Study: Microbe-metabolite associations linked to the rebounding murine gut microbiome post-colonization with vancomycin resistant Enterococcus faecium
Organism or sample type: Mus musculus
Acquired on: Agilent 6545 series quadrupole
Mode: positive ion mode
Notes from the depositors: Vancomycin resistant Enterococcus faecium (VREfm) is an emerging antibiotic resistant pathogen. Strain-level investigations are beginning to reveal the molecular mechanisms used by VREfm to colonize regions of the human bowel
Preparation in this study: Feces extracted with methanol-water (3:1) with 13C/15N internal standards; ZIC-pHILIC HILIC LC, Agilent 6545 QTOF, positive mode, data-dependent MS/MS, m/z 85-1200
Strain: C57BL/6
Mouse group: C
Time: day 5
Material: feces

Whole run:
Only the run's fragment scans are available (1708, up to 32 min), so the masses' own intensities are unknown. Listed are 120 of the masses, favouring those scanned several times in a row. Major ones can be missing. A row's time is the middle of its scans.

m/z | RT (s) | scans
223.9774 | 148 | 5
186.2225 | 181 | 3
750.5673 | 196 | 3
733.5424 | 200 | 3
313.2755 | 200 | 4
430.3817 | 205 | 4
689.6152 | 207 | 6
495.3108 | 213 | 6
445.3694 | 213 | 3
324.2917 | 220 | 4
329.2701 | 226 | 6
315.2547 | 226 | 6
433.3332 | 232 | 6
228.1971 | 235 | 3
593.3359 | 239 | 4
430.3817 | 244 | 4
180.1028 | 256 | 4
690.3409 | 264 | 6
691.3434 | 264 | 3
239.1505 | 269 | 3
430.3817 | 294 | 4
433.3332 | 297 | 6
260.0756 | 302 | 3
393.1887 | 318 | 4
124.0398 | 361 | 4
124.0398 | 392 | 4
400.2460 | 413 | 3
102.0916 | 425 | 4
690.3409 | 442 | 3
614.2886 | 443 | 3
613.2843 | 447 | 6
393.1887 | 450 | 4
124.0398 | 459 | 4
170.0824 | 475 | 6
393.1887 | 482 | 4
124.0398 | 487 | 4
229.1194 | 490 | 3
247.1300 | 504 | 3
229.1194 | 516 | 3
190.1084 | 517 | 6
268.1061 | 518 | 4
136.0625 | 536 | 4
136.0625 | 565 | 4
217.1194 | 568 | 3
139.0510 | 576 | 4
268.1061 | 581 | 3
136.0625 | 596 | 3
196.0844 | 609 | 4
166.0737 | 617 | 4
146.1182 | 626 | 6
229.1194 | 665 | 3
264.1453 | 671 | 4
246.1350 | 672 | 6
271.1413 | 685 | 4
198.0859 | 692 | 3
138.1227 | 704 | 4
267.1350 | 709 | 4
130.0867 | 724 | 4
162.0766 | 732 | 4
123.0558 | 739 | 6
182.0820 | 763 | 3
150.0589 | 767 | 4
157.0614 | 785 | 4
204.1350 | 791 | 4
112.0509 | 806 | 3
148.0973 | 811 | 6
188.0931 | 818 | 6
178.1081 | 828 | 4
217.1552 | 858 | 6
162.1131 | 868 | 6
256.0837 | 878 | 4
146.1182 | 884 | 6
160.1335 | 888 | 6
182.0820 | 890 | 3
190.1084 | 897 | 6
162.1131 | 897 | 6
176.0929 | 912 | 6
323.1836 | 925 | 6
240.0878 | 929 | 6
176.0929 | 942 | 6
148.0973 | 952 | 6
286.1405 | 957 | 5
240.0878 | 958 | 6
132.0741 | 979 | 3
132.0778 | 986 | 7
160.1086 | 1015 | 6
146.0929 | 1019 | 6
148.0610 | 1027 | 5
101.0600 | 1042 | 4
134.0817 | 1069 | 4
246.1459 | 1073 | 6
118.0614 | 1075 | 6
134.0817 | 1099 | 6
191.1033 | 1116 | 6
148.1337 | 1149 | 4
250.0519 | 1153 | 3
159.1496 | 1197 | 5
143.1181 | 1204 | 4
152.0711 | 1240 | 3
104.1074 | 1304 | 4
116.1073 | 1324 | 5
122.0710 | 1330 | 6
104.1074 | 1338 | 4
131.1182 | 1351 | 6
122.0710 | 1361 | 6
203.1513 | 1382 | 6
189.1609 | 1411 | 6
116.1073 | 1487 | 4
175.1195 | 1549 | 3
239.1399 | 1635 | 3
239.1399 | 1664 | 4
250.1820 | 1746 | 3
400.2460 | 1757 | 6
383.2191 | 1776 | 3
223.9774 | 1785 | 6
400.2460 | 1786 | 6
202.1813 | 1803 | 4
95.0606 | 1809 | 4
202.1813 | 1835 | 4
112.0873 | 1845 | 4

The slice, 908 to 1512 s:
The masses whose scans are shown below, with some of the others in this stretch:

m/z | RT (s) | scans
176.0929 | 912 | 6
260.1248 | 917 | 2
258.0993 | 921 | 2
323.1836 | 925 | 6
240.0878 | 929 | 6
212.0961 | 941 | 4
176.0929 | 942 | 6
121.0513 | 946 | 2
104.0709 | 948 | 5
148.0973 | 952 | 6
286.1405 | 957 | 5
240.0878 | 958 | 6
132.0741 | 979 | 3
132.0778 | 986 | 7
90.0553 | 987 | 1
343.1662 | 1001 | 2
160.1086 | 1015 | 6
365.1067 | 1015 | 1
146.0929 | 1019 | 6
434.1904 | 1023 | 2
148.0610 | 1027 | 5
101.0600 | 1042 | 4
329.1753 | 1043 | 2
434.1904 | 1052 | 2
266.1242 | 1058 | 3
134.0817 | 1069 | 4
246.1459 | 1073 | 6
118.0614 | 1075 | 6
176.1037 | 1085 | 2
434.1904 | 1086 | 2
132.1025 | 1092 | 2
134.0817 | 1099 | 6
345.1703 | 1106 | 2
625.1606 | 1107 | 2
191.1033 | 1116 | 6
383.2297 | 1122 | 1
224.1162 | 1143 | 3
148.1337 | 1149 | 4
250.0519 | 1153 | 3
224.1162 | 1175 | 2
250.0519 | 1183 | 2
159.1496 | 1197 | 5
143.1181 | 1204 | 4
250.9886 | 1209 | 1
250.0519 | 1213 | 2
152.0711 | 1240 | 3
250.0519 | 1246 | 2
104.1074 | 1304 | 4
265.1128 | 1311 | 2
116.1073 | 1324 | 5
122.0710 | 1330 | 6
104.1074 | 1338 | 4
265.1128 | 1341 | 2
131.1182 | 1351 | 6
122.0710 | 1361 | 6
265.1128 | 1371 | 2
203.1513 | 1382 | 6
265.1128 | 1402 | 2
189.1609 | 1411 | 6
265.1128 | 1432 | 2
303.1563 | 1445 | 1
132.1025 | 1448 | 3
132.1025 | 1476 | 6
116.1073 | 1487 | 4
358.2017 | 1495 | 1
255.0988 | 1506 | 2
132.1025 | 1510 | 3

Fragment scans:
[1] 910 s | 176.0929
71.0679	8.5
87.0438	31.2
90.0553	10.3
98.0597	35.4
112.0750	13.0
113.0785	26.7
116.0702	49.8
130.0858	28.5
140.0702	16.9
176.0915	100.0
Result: Likely formula C7H13NO4 ([M+H]+, ion C7H14NO4+). Likely class: Carboxylic acids and derivatives.
Peaks:
- m/z 87.0438 C4H7O2+ (C3H7NO2 lost)
- m/z 90.0553 C3H8NO2+ (C4H6O2 lost)
- m/z 98.0597 C5H8NO+ (C2H6O3 lost)
- m/z 112.0750 C6H10NO+ (CH2O2 + H2O lost)
- m/z 116.0702 C5H10NO2+ (C2H4O2 lost)
- m/z 130.0858 C6H12NO2+ (CH2O2 lost)
- m/z 140.0702 C7H10NO2+ (2 H2O lost)
- m/z 176.0915 precursor
Chance of each structure for C7H13NO4 [M+H]+:
- 0.48 Spermidic acid, O=C(O)CCCNCCC(=O)O
- 0.52 something else

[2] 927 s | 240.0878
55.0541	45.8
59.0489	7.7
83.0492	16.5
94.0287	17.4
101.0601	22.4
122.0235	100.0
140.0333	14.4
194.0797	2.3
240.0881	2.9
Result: Likely formula C11H13NO5 ([M+H]+, ion C11H14NO5+).
Peaks:
- m/z 55.0541 C4H7+
- m/z 59.0489 C3H7O+
- m/z 83.0492 C5H7O+
- m/z 94.0287 C5H4NO+
- m/z 101.0601 C5H9O2+
- m/z 122.0235 C6H4NO2+
- m/z 140.0333 C6H6NO3+
- m/z 240.0881 precursor

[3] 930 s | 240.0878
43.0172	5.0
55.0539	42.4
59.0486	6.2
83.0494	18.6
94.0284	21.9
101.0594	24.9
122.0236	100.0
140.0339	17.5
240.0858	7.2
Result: Likely formula C11H13NO5 ([M+H]+, ion C11H14NO5+).
Peaks:
- m/z 43.0172 C2H3O+
- m/z 55.0539 C4H7+
- m/z 59.0486 C3H7O+
- m/z 83.0494 C5H7O+
- m/z 94.0284 C5H4NO+
- m/z 101.0594 C5H9O2+
- m/z 122.0236 C6H4NO2+
- m/z 140.0339 C6H6NO3+
- m/z 240.0858 precursor

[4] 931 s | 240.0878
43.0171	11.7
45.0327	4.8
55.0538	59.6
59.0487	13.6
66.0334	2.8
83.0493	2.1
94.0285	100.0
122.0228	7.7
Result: Likely formula C11H13NO5 ([M+H]+, ion C11H14NO5+). Likely class: Pyridines and derivatives.
Peaks:
- m/z 43.0171 C2H3O+
- m/z 45.0327 C2H5O+
- m/z 55.0538 C4H7+
- m/z 59.0487 C3H7O+
- m/z 94.0285 C5H4NO+
- m/z 122.0228 C6H4NO2+

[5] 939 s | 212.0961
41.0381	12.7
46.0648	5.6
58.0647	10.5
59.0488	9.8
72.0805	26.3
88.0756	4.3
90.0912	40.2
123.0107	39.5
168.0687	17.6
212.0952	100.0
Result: Ion formula C7H18NO4S+; adduct and structure open. Likely class: Organic sulfonic acids and derivatives.
Peaks:
- m/z 41.0381 C3H5+
- m/z 46.0648 C2H8N+
- m/z 58.0647 C3H8N+
- m/z 59.0488 C3H7O+
- m/z 72.0805 C4H10N+
- m/z 88.0756 C4H10NO+
- m/z 90.0912 C4H12NO+
- m/z 123.0107 C3H7O3S+ (C4H11NO lost)
- m/z 168.0687 C5H14NO3S+ (C2H4O lost)
- m/z 212.0952 precursor

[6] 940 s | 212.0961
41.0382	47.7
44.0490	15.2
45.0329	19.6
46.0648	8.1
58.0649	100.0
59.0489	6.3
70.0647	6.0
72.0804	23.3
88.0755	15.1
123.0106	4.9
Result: Ion formula C7H18NO4S+; adduct and structure open. Likely class: Organic sulfonic acids and derivatives.
Peaks:
- m/z 41.0382 C3H5+
- m/z 44.0490 C2H6N+
- m/z 45.0329 C2H5O+
- m/z 46.0648 C2H8N+
- m/z 58.0649 C3H8N+
- m/z 59.0489 C3H7O+
- m/z 70.0647 C4H8N+
- m/z 72.0804 C4H10N+
- m/z 88.0755 C4H10NO+
- m/z 123.0106 C3H7O3S+ (C4H11NO lost)

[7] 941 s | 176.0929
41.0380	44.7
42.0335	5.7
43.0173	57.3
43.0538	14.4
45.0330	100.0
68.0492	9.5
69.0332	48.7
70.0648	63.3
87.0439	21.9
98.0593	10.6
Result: Likely formula C7H13NO4 ([M+H]+, ion C7H14NO4+).
Peaks:
- m/z 41.0380 C3H5+
- m/z 42.0335 C2H4N+
- m/z 43.0173 C2H3O+
- m/z 43.0538 C3H7+
- m/z 45.0330 C2H5O+
- m/z 68.0492 C4H6N+
- m/z 69.0332 C4H5O+
- m/z 70.0648 C4H8N+
- m/z 87.0439 C4H7O2+ (C3H7NO2 lost)
- m/z 98.0593 C5H8NO+ (C2H6O3 lost)
Chance of each structure for C7H13NO4 [M+H]+:
- 0.22 Spermidic acid, O=C(O)CCCNCCC(=O)O
- 0.03 4-[(2-methoxyacetyl)amino]butanoic acid, COCC(=O)NCCCC(=O)O
- 0.75 something else

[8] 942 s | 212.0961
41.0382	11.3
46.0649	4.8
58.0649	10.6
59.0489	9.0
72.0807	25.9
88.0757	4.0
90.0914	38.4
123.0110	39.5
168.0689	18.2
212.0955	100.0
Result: Ion formula C7H18NO4S+; adduct and structure open. Likely class: Organic sulfonic acids and derivatives.
Peaks:
- m/z 41.0382 C3H5+
- m/z 46.0649 C2H8N+
- m/z 58.0649 C3H8N+
- m/z 59.0489 C3H7O+
- m/z 72.0807 C4H10N+
- m/z 88.0757 C4H10NO+
- m/z 90.0914 C4H12NO+
- m/z 123.0110 C3H7O3S+ (C4H11NO lost)
- m/z 168.0689 C5H14NO3S+ (C2H4O lost)
- m/z 212.0955 precursor

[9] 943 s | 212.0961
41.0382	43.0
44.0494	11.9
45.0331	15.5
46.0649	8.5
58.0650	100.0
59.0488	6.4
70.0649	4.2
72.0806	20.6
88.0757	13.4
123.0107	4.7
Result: Ion formula C7H18NO4S+; adduct and structure open. Likely class: Organic sulfonic acids and derivatives.
Peaks:
- m/z 41.0382 C3H5+
- m/z 44.0494 C2H6N+
- m/z 45.0331 C2H5O+
- m/z 46.0649 C2H8N+
- m/z 58.0650 C3H8N+
- m/z 59.0488 C3H7O+
- m/z 70.0649 C4H8N+
- m/z 72.0806 C4H10N+
- m/z 88.0757 C4H10NO+
- m/z 123.0107 C3H7O3S+ (C4H11NO lost)

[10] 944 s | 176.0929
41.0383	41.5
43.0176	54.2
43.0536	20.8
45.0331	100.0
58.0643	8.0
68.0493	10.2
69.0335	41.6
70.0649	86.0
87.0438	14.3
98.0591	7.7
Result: Likely formula C7H13NO4 ([M+H]+, ion C7H14NO4+).
Peaks:
- m/z 41.0383 C3H5+
- m/z 43.0176 C2H3O+
- m/z 43.0536 C3H7+
- m/z 45.0331 C2H5O+
- m/z 58.0643 C3H8N+
- m/z 68.0493 C4H6N+
- m/z 69.0335 C4H5O+
- m/z 70.0649 C4H8N+
- m/z 87.0438 C4H7O2+ (C3H7NO2 lost)
- m/z 98.0591 C5H8NO+ (C2H6O3 lost)
Chance of each structure for C7H13NO4 [M+H]+:
- 0.22 Spermidic acid, O=C(O)CCCNCCC(=O)O
- 0.03 4-[(2-methoxyacetyl)amino]butanoic acid, COCC(=O)NCCCC(=O)O
- 0.75 something else

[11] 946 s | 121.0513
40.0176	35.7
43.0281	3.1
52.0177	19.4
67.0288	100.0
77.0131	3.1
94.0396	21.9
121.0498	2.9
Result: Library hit: Purine; C5H4N4; [M+H]+; c1ncc2nc[nH]c2n1. Class: Imidazopyrimidines.
Peaks:
- m/z 40.0176 C2H2N+ (C3H3N3 lost)
- m/z 52.0177 C3H2N+ (C2H3N3 lost)
- m/z 67.0288 C3H3N2+ (C2H2N2 lost)
- m/z 94.0396 C4H4N3+ (HCN lost)
- m/z 121.0498 precursor

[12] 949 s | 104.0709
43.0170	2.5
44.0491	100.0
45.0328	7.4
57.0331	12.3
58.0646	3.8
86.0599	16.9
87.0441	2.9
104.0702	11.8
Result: Likely formula C4H9NO2 ([M+H]+, ion C4H10NO2+).
Peaks:
- m/z 44.0491 C2H6N+ (C2H4O2 lost)
- m/z 45.0328 C2H5O+ (C2H5NO lost)
- m/z 57.0331 C3H5O+ (CH5NO lost)
- m/z 86.0599 C4H8NO+ (H2O lost)
- m/z 104.0702 precursor
Chance of each structure for C4H9NO2 [M+H]+:
- 0.49 3-Aminobutanoic acid, CC(N)CC(=O)O
- 0.51 something else

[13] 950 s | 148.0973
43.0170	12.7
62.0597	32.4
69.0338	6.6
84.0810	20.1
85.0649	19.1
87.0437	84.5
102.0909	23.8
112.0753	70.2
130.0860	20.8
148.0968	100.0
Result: Ion formula C6H14NO3+; adduct and structure open.
Peaks:
- m/z 43.0170 C2H3O+
- m/z 62.0597 C2H8NO+ (C4H6O2 lost)
- m/z 69.0338 C4H5O+
- m/z 84.0810 C5H10N+ (CH2O2 + H2O lost)
- m/z 85.0649 C5H9O+ (CH5NO2 lost)
- m/z 87.0437 C4H7O2+ (C2H7NO lost)
- m/z 102.0909 C5H12NO+ (CH2O2 lost)
- m/z 112.0753 C6H10NO+ (2 H2O lost)
- m/z 130.0860 C6H12NO2+ (H2O lost)
- m/z 148.0968 precursor

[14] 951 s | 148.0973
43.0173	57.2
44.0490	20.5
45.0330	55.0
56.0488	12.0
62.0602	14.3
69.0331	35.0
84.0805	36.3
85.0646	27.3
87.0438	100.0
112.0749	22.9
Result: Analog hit: gamma-Aminobutyric acid | NCCCC(=O)O | [M+H]+ | delta +44.0262 | +C2H4O. Likely C6H13NO3, observed as [M+H]+. Treat the relationship as a lead only.
Peaks:
- m/z 43.0173 C2H3O+
- m/z 45.0330 C2H5O+
- m/z 69.0331 C4H5O+
- m/z 85.0646 C5H9O+ (CH5NO2 lost)
- m/z 87.0438 C4H7O2+ (C2H7NO lost)
- m/z 112.0749 C6H10NO+ (2 H2O lost)

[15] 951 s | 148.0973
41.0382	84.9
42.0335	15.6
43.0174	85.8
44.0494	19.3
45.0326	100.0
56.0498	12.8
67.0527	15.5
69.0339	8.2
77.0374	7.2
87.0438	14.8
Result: Ion formula C6H14NO3+; adduct and structure open.
Peaks:
- m/z 41.0382 C3H5+
- m/z 42.0335 C2H4N+
- m/z 43.0174 C2H3O+
- m/z 44.0494 C2H6N+
- m/z 45.0326 C2H5O+
- m/z 56.0498 C3H6N+ (C3H8O3 lost)
- m/z 69.0339 C4H5O+
- m/z 87.0438 C4H7O2+ (C2H7NO lost)

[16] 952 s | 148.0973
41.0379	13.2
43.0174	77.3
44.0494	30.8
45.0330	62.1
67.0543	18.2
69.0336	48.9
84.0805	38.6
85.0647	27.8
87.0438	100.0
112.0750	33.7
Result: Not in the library, but it fragments like gamma-Aminobutyric acid (NCCCC(=O)O) offset by +44.0262 = +C2H4O. So [M+H]+ of C6H13NO3. The scaffold is a hypothesis.
Peaks:
- m/z 41.0379 C3H5+
- m/z 43.0174 C2H3O+
- m/z 45.0330 C2H5O+
- m/z 69.0336 C4H5O+
- m/z 85.0647 C5H9O+ (CH5NO2 lost)
- m/z 87.0438 C4H7O2+ (C2H7NO lost)
- m/z 112.0750 C6H10NO+ (2 H2O lost)

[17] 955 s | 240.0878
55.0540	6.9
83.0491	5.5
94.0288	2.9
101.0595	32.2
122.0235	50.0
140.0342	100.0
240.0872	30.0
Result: Likely formula C11H13NO5 ([M+H]+, ion C11H14NO5+).
Peaks:
- m/z 55.0540 C4H7+
- m/z 83.0491 C5H7O+
- m/z 101.0595 C5H9O2+
- m/z 122.0235 C6H4NO2+
- m/z 140.0342 C6H6NO3+
- m/z 240.0872 precursor

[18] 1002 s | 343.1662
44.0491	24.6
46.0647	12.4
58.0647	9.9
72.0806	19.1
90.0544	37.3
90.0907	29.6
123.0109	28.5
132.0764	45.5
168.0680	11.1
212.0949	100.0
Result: Fragments with one fitting formula: 90.0907 C4H12NO+, 90.0544 C3H8NO2+, 72.0806 C4H10N+, 58.0647 C3H8N+, 46.0647 C2H8N+, 44.0491 C2H6N+.

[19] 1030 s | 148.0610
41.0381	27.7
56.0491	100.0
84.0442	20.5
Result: Ion formula C5H10NO4+; adduct and structure open. Likely class: Carboxylic acids and derivatives.
Peaks:
- m/z 41.0381 C3H5+
- m/z 56.0491 C3H6N+ (C2H4O4 lost)
- m/z 84.0442 C4H6NO+ (CH2O2 + H2O lost)

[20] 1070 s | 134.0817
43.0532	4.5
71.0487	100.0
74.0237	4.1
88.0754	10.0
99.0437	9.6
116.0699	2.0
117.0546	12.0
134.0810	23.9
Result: Likely formula C5H11NO3 ([M+H]+, ion C5H12NO3+). Likely class: Carboxylic acids and derivatives.
Peaks:
- m/z 43.0532 C3H7+ (C2H5NO3 lost)
- m/z 71.0487 C4H7O+ (CH5NO2 lost)
- m/z 74.0237 C2H4NO2+ (C3H8O lost)
- m/z 88.0754 C4H10NO+ (CH2O2 lost)
- m/z 99.0437 C5H7O2+ (H2O + NH3 lost)
- m/z 117.0546 C5H9O3+ (NH3 lost)
- m/z 134.0810 precursor
Chance of each structure for C5H11NO3 [M+H]+:
- 0.18 5-amino-2-hydroxypentanoic acid, NCCCC(O)C(=O)O
- 0.06 NC(CCCO)C(=O)O
- 0.76 something else

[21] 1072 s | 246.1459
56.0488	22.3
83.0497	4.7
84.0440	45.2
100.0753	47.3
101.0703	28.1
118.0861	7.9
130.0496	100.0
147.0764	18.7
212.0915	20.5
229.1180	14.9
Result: Likely formula C10H19N3O4 ([M+H]+, ion C10H20N3O4+). Likely class: Carboxylic acids and derivatives.
Peaks:
- m/z 56.0488 C3H6N+
- m/z 83.0497 C5H7O+
- m/z 84.0440 C4H6NO+
- m/z 100.0753 C5H10NO+
- m/z 101.0703 C4H9N2O+
- m/z 118.0861 C5H12NO2+
- m/z 130.0496 C5H8NO3+
- m/z 147.0764 C5H11N2O3+ (C5H9NO lost)
- m/z 229.1180 C10H17N2O4+ (NH3 lost)
Chance of each structure for C10H19N3O4 [M+H]+:
- 0.20 5-amino-2-(5-aminopentanoylamino)-5-oxopentanoic acid, NCCCCC(=O)NC(CCC(N)=O)C(=O)O (in silico)
- 0.80 something else

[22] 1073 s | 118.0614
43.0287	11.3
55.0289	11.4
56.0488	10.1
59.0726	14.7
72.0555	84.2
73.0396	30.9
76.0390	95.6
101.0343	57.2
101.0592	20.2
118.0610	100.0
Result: Likely formula C3H7N3O2 ([M+H]+, ion C3H8N3O2+). Likely class: Carboxylic acids and derivatives.
Peaks:
- m/z 55.0289 C2H3N2+ (CH5NO2 lost)
- m/z 73.0396 C2H5N2O+ (CH3NO lost)
- m/z 76.0390 C2H6NO2+ (CH2N2 lost)
- m/z 101.0343 C3H5N2O2+ (NH3 lost)
- m/z 118.0610 precursor

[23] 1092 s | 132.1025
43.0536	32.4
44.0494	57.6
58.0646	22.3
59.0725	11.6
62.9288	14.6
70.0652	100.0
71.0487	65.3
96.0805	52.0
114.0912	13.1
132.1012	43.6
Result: Level 3: related to the [M+H]+ ion of Fagomine, OCC1NCCC(O)C1O, with -O (-15.9949 Da). Likely C6H13NO2, observed as [M+H]+. The formula is firmer than the structure.
Peaks:
- m/z 43.0536 C3H7+ (C3H7NO2 lost)
- m/z 44.0494 C2H6N+ (C4H8O2 lost)
- m/z 58.0646 C3H8N+ (C3H6O2 lost)
- m/z 70.0652 C4H8N+ (C2H6O2 lost)
- m/z 71.0487 C4H7O+ (C2H7NO lost)
- m/z 96.0805 C6H10N+ (2 H2O lost)
- m/z 114.0912 C6H12NO+ (H2O lost)
- m/z 132.1012 precursor

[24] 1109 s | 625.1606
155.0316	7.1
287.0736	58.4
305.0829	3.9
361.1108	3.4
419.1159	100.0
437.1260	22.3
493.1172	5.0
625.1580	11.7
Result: Likely formula C22H34O19 ([M+Na]+, ion C22H34NaO19+). Likely class: Organooxygen compounds.
Peaks:
- m/z 155.0316 C5H8NaO4+
- m/z 287.0736 C10H16NaO8+
- m/z 419.1159 C15H24NaO12+
- m/z 437.1260 C15H26NaO13+
- m/z 493.1172 C19H25O15+
- m/z 625.1580 precursor
Chance of each structure for C22H34O19 [M+Na]+:
- 0.46 Ribocitrin, O=C(O)CCC(CC(=O)O)(OC1OC(CO)C(OC2OC(CO)C(O)C2OC2OC(CO)C(O)C2O)C1O)C(=O)O
- 0.18 O=C(O)CCC(CC(=O)O)(OC1OC(CO)C(OC2OC(CO)C(O)C2O)C1OC1OC(CO)C(O)C1O)C(=O)O
- 0.36 something else

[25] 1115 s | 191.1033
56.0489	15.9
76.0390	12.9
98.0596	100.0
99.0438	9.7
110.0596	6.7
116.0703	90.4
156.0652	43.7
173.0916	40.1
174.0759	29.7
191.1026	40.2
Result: Likely formula C7H14N2O4 ([M+H]+, ion C7H15N2O4+). Likely class: Carboxylic acids and derivatives.
Peaks:
- m/z 56.0489 C3H6N+
- m/z 76.0390 C2H6NO2+
- m/z 98.0596 C5H8NO+ (C2H7NO3 lost)
- m/z 99.0438 C5H7O2+ (C2H8N2O2 lost)
- m/z 110.0596 C6H8NO+
- m/z 116.0703 C5H10NO2+ (C2H5NO2 lost)
- m/z 156.0652 C7H10NO3+ (H2O + NH3 lost)
- m/z 173.0916 C7H13N2O3+ (H2O lost)
- m/z 174.0759 C7H12NO4+ (NH3 lost)
- m/z 191.1026 precursor
Chance of each structure for C7H14N2O4 [M+H]+:
- 0.11 NCC(O)CCC(=O)NCC(=O)O (in silico)
- 0.89 something else

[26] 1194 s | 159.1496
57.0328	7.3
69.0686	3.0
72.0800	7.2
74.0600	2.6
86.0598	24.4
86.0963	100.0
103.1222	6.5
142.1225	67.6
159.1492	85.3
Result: Putatively C3:0 Cadaverine (C8H18N2O, [M+H]+): CCC(=O)NCCCCCN.
Peaks:
- m/z 57.0328 C3H5O+
- m/z 74.0600 C3H8NO+ (C5H11N lost)
- m/z 86.0598 C4H8NO+ from *CNC(=O)CC
- m/z 86.0963 C5H12N+ from *CCCCCN
- m/z 103.1222 C5H15N2+ from *NCCCCCN
- m/z 142.1225 C8H16NO+ (NH3 lost)
- m/z 159.1492 precursor

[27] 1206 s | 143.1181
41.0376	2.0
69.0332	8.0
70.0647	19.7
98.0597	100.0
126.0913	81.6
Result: Ion formula C7H15N2O+; adduct and structure open. Likely class: Pyrrolidines.
Peaks:
- m/z 69.0332 C4H5O+ (C3H10N2 lost)
- m/z 70.0647 C4H8N+ (C3H7NO lost)
- m/z 98.0597 C5H8NO+ (C2H7N lost)
- m/z 126.0913 C7H12NO+ (NH3 lost)

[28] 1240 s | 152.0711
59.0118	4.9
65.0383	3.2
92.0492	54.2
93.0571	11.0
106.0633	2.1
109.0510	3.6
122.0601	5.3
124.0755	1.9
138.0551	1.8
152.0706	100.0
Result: Ion formula C8H10NO2+; adduct and structure open.
Peaks:
- m/z 59.0118 C2H3O2+ (C6H7N lost)
- m/z 65.0383 C5H5+ (C3H5NO2 lost)
- m/z 92.0492 C6H6N+ (C2H4O2 lost)
- m/z 93.0571 C6H7N+•
- m/z 122.0601 C7H8NO+ (CH2O lost)
- m/z 152.0706 precursor

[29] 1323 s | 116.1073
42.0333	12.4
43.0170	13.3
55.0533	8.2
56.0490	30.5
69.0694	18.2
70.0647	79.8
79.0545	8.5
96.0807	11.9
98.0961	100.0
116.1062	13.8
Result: Ion formula C6H14NO+; adduct and structure open.
Peaks:
- m/z 42.0333 C2H4N+ (C4H10O lost)
- m/z 43.0170 C2H3O+ (C4H11N lost)
- m/z 55.0533 C4H7+ (C2H7NO lost)
- m/z 56.0490 C3H6N+ (C3H8O lost)
- m/z 69.0694 C5H9+ (CH5NO lost)
- m/z 70.0647 C4H8N+ (C2H6O lost)
- m/z 98.0961 C6H12N+ (H2O lost)
- m/z 116.1062 precursor

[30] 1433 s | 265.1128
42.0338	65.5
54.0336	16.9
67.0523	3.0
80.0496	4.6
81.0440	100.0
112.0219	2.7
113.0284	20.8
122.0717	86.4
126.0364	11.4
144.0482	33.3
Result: Ion formula C12H17N4OS+; adduct and structure open. Likely class: Diazines.
Peaks:
- m/z 42.0338 C2H4N+
- m/z 54.0336 C3H4N+
- m/z 80.0496 C5H6N+
- m/z 81.0440 C4H5N2+
- m/z 122.0717 C6H8N3+
- m/z 126.0364 C6H8NS+
- m/z 144.0482 C6H10NOS+

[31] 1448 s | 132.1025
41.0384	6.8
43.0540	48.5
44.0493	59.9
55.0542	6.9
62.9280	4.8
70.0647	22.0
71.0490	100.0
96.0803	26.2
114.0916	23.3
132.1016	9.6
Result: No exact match. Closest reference: 1-(2-Hydroxyethyl)pyrrolidin-2-one, O=C1CCCN1CCO ([M+H]+ 130.0863), shifted by +2.0157 (+H2). Likely C6H13NO2, observed as [M+H]+. The formula is firmer than the structure.
Peaks:
- m/z 41.0384 C3H5+ (C3H9NO2 lost)
- m/z 43.0540 C3H7+ (C3H7NO2 lost)
- m/z 44.0493 C2H6N+ (C4H8O2 lost)
- m/z 71.0490 C4H7O+ (C2H7NO lost)
- m/z 96.0803 C6H10N+ (2 H2O lost)
- m/z 114.0916 C6H12NO+ (H2O lost)
- m/z 132.1016 precursor

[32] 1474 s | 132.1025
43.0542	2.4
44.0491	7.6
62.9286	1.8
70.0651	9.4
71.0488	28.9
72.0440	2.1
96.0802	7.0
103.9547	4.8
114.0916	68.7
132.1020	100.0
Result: Likely formula C6H13NO2 ([M+H]+, ion C6H14NO2+).
Peaks:
- m/z 44.0491 C2H6N+ (C4H8O2 lost)
- m/z 70.0651 C4H8N+ (C2H6O2 lost)
- m/z 71.0488 C4H7O+ (C2H7NO lost)
- m/z 96.0802 C6H10N+ (2 H2O lost)
- m/z 114.0916 C6H12NO+ (H2O lost)
- m/z 132.1020 precursor
Chance of each structure for C6H13NO2 [M+H]+:
- 0.10 2-methylpiperidine-3,4-diol, CC1NCCC(O)C1O
- 0.05 1-methylpiperidine-3,4-diol, CN1CCC(O)C(O)C1
- 0.03 1,3-dimethylpyrrolidine-3,4-diol, CN1CC(O)C(C)(O)C1
- 0.82 something else

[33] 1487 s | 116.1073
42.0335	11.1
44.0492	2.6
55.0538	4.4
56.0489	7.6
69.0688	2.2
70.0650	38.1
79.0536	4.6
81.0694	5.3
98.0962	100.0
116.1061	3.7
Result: Ion formula C6H14NO+; adduct and structure open.
Peaks:
- m/z 42.0335 C2H4N+ (C4H10O lost)
- m/z 55.0538 C4H7+ (C2H7NO lost)
- m/z 56.0489 C3H6N+ (C3H8O lost)
- m/z 70.0650 C4H8N+ (C2H6O lost)
- m/z 81.0694 C6H9+ (H2O + NH3 lost)
- m/z 98.0962 C6H12N+ (H2O lost)
- m/z 116.1061 precursor

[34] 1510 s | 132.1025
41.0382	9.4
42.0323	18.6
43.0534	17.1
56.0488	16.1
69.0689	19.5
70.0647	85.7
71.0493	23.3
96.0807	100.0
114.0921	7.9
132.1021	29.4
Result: Likely formula C6H13NO2 ([M+H]+, ion C6H14NO2+).
Peaks:
- m/z 41.0382 C3H5+ (C3H9NO2 lost)
- m/z 43.0534 C3H7+ (C3H7NO2 lost)
- m/z 56.0488 C3H6N+ (C3H8O2 lost)
- m/z 69.0689 C5H9+ (CH5NO2 lost)
- m/z 70.0647 C4H8N+ (C2H6O2 lost)
- m/z 71.0493 C4H7O+ (C2H7NO lost)
- m/z 96.0807 C6H10N+ (2 H2O lost)
- m/z 132.1021 precursor

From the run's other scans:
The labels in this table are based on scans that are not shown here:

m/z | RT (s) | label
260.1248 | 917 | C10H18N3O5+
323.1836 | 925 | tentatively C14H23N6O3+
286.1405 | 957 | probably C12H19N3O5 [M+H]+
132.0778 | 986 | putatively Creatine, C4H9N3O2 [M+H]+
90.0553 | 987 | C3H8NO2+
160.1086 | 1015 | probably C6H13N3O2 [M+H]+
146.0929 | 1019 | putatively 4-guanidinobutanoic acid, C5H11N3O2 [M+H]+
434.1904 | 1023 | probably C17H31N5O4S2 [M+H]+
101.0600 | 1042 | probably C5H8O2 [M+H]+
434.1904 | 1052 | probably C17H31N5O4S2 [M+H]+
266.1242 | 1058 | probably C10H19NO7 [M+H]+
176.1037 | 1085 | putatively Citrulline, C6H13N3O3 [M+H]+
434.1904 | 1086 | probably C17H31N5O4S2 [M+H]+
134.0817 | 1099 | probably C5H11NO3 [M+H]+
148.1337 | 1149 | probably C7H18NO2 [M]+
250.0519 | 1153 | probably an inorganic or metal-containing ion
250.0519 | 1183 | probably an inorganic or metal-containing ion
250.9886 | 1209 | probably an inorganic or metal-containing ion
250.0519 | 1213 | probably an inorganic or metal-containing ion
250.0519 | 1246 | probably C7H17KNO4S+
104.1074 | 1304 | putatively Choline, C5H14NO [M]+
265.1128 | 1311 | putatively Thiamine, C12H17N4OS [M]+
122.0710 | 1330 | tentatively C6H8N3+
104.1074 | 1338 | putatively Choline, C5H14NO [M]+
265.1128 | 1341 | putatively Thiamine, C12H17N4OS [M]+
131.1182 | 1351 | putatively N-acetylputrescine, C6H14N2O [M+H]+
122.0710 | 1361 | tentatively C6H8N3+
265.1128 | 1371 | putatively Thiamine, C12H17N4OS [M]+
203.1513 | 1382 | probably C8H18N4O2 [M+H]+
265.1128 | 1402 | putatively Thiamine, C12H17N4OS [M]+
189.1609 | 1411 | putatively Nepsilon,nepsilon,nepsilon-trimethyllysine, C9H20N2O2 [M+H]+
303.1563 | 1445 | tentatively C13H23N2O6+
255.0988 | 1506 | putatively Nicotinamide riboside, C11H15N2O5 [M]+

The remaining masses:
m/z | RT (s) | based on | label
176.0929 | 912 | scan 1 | probably C7H13NO4 [M+H]+
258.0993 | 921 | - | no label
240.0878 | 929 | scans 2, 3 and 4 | probably C11H13NO5 [M+H]+
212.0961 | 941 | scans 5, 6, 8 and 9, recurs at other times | C7H18NO4S+ (perhaps background, or a peak's tail)
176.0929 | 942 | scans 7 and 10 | probably C7H13NO4 [M+H]+
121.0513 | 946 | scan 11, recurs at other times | putatively Purine, C5H4N4 [M+H]+ (perhaps background, or a peak's tail)
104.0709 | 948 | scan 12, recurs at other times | probably C4H9NO2 [M+H]+ (perhaps background, or a peak's tail)
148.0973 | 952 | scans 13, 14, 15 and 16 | probably C6H13NO3 [M+H]+
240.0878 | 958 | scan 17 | probably C11H13NO5 [M+H]+
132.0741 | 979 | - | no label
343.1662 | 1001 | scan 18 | no label
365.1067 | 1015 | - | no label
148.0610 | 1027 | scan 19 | C5H10NO4+
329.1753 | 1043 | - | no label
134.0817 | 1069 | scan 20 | probably C5H11NO3 [M+H]+
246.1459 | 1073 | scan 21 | probably C10H19N3O4 [M+H]+
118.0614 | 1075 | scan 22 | probably C3H7N3O2 [M+H]+
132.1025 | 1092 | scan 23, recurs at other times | probably C6H13NO2 [M+H]+ (perhaps background, or a peak's tail)
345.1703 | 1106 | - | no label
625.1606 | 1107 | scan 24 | probably C22H34O19 [M+Na]+
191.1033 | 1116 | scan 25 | probably C7H14N2O4 [M+H]+
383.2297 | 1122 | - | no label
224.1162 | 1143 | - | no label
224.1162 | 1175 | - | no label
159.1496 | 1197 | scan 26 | putatively C3:0 Cadaverine, C8H18N2O [M+H]+
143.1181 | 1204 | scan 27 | C7H15N2O+
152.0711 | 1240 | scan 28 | C8H10NO2+
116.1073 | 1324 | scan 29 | C6H14NO+
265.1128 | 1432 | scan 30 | C12H17N4OS+
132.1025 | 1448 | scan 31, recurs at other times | probably C6H13NO2 [M+H]+ (perhaps background, or a peak's tail)
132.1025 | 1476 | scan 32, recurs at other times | probably C6H13NO2 [M+H]+ (perhaps background, or a peak's tail)
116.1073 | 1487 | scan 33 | C6H14NO+
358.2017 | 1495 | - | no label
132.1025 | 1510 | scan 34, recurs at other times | probably C6H13NO2 [M+H]+ (perhaps background, or a peak's tail)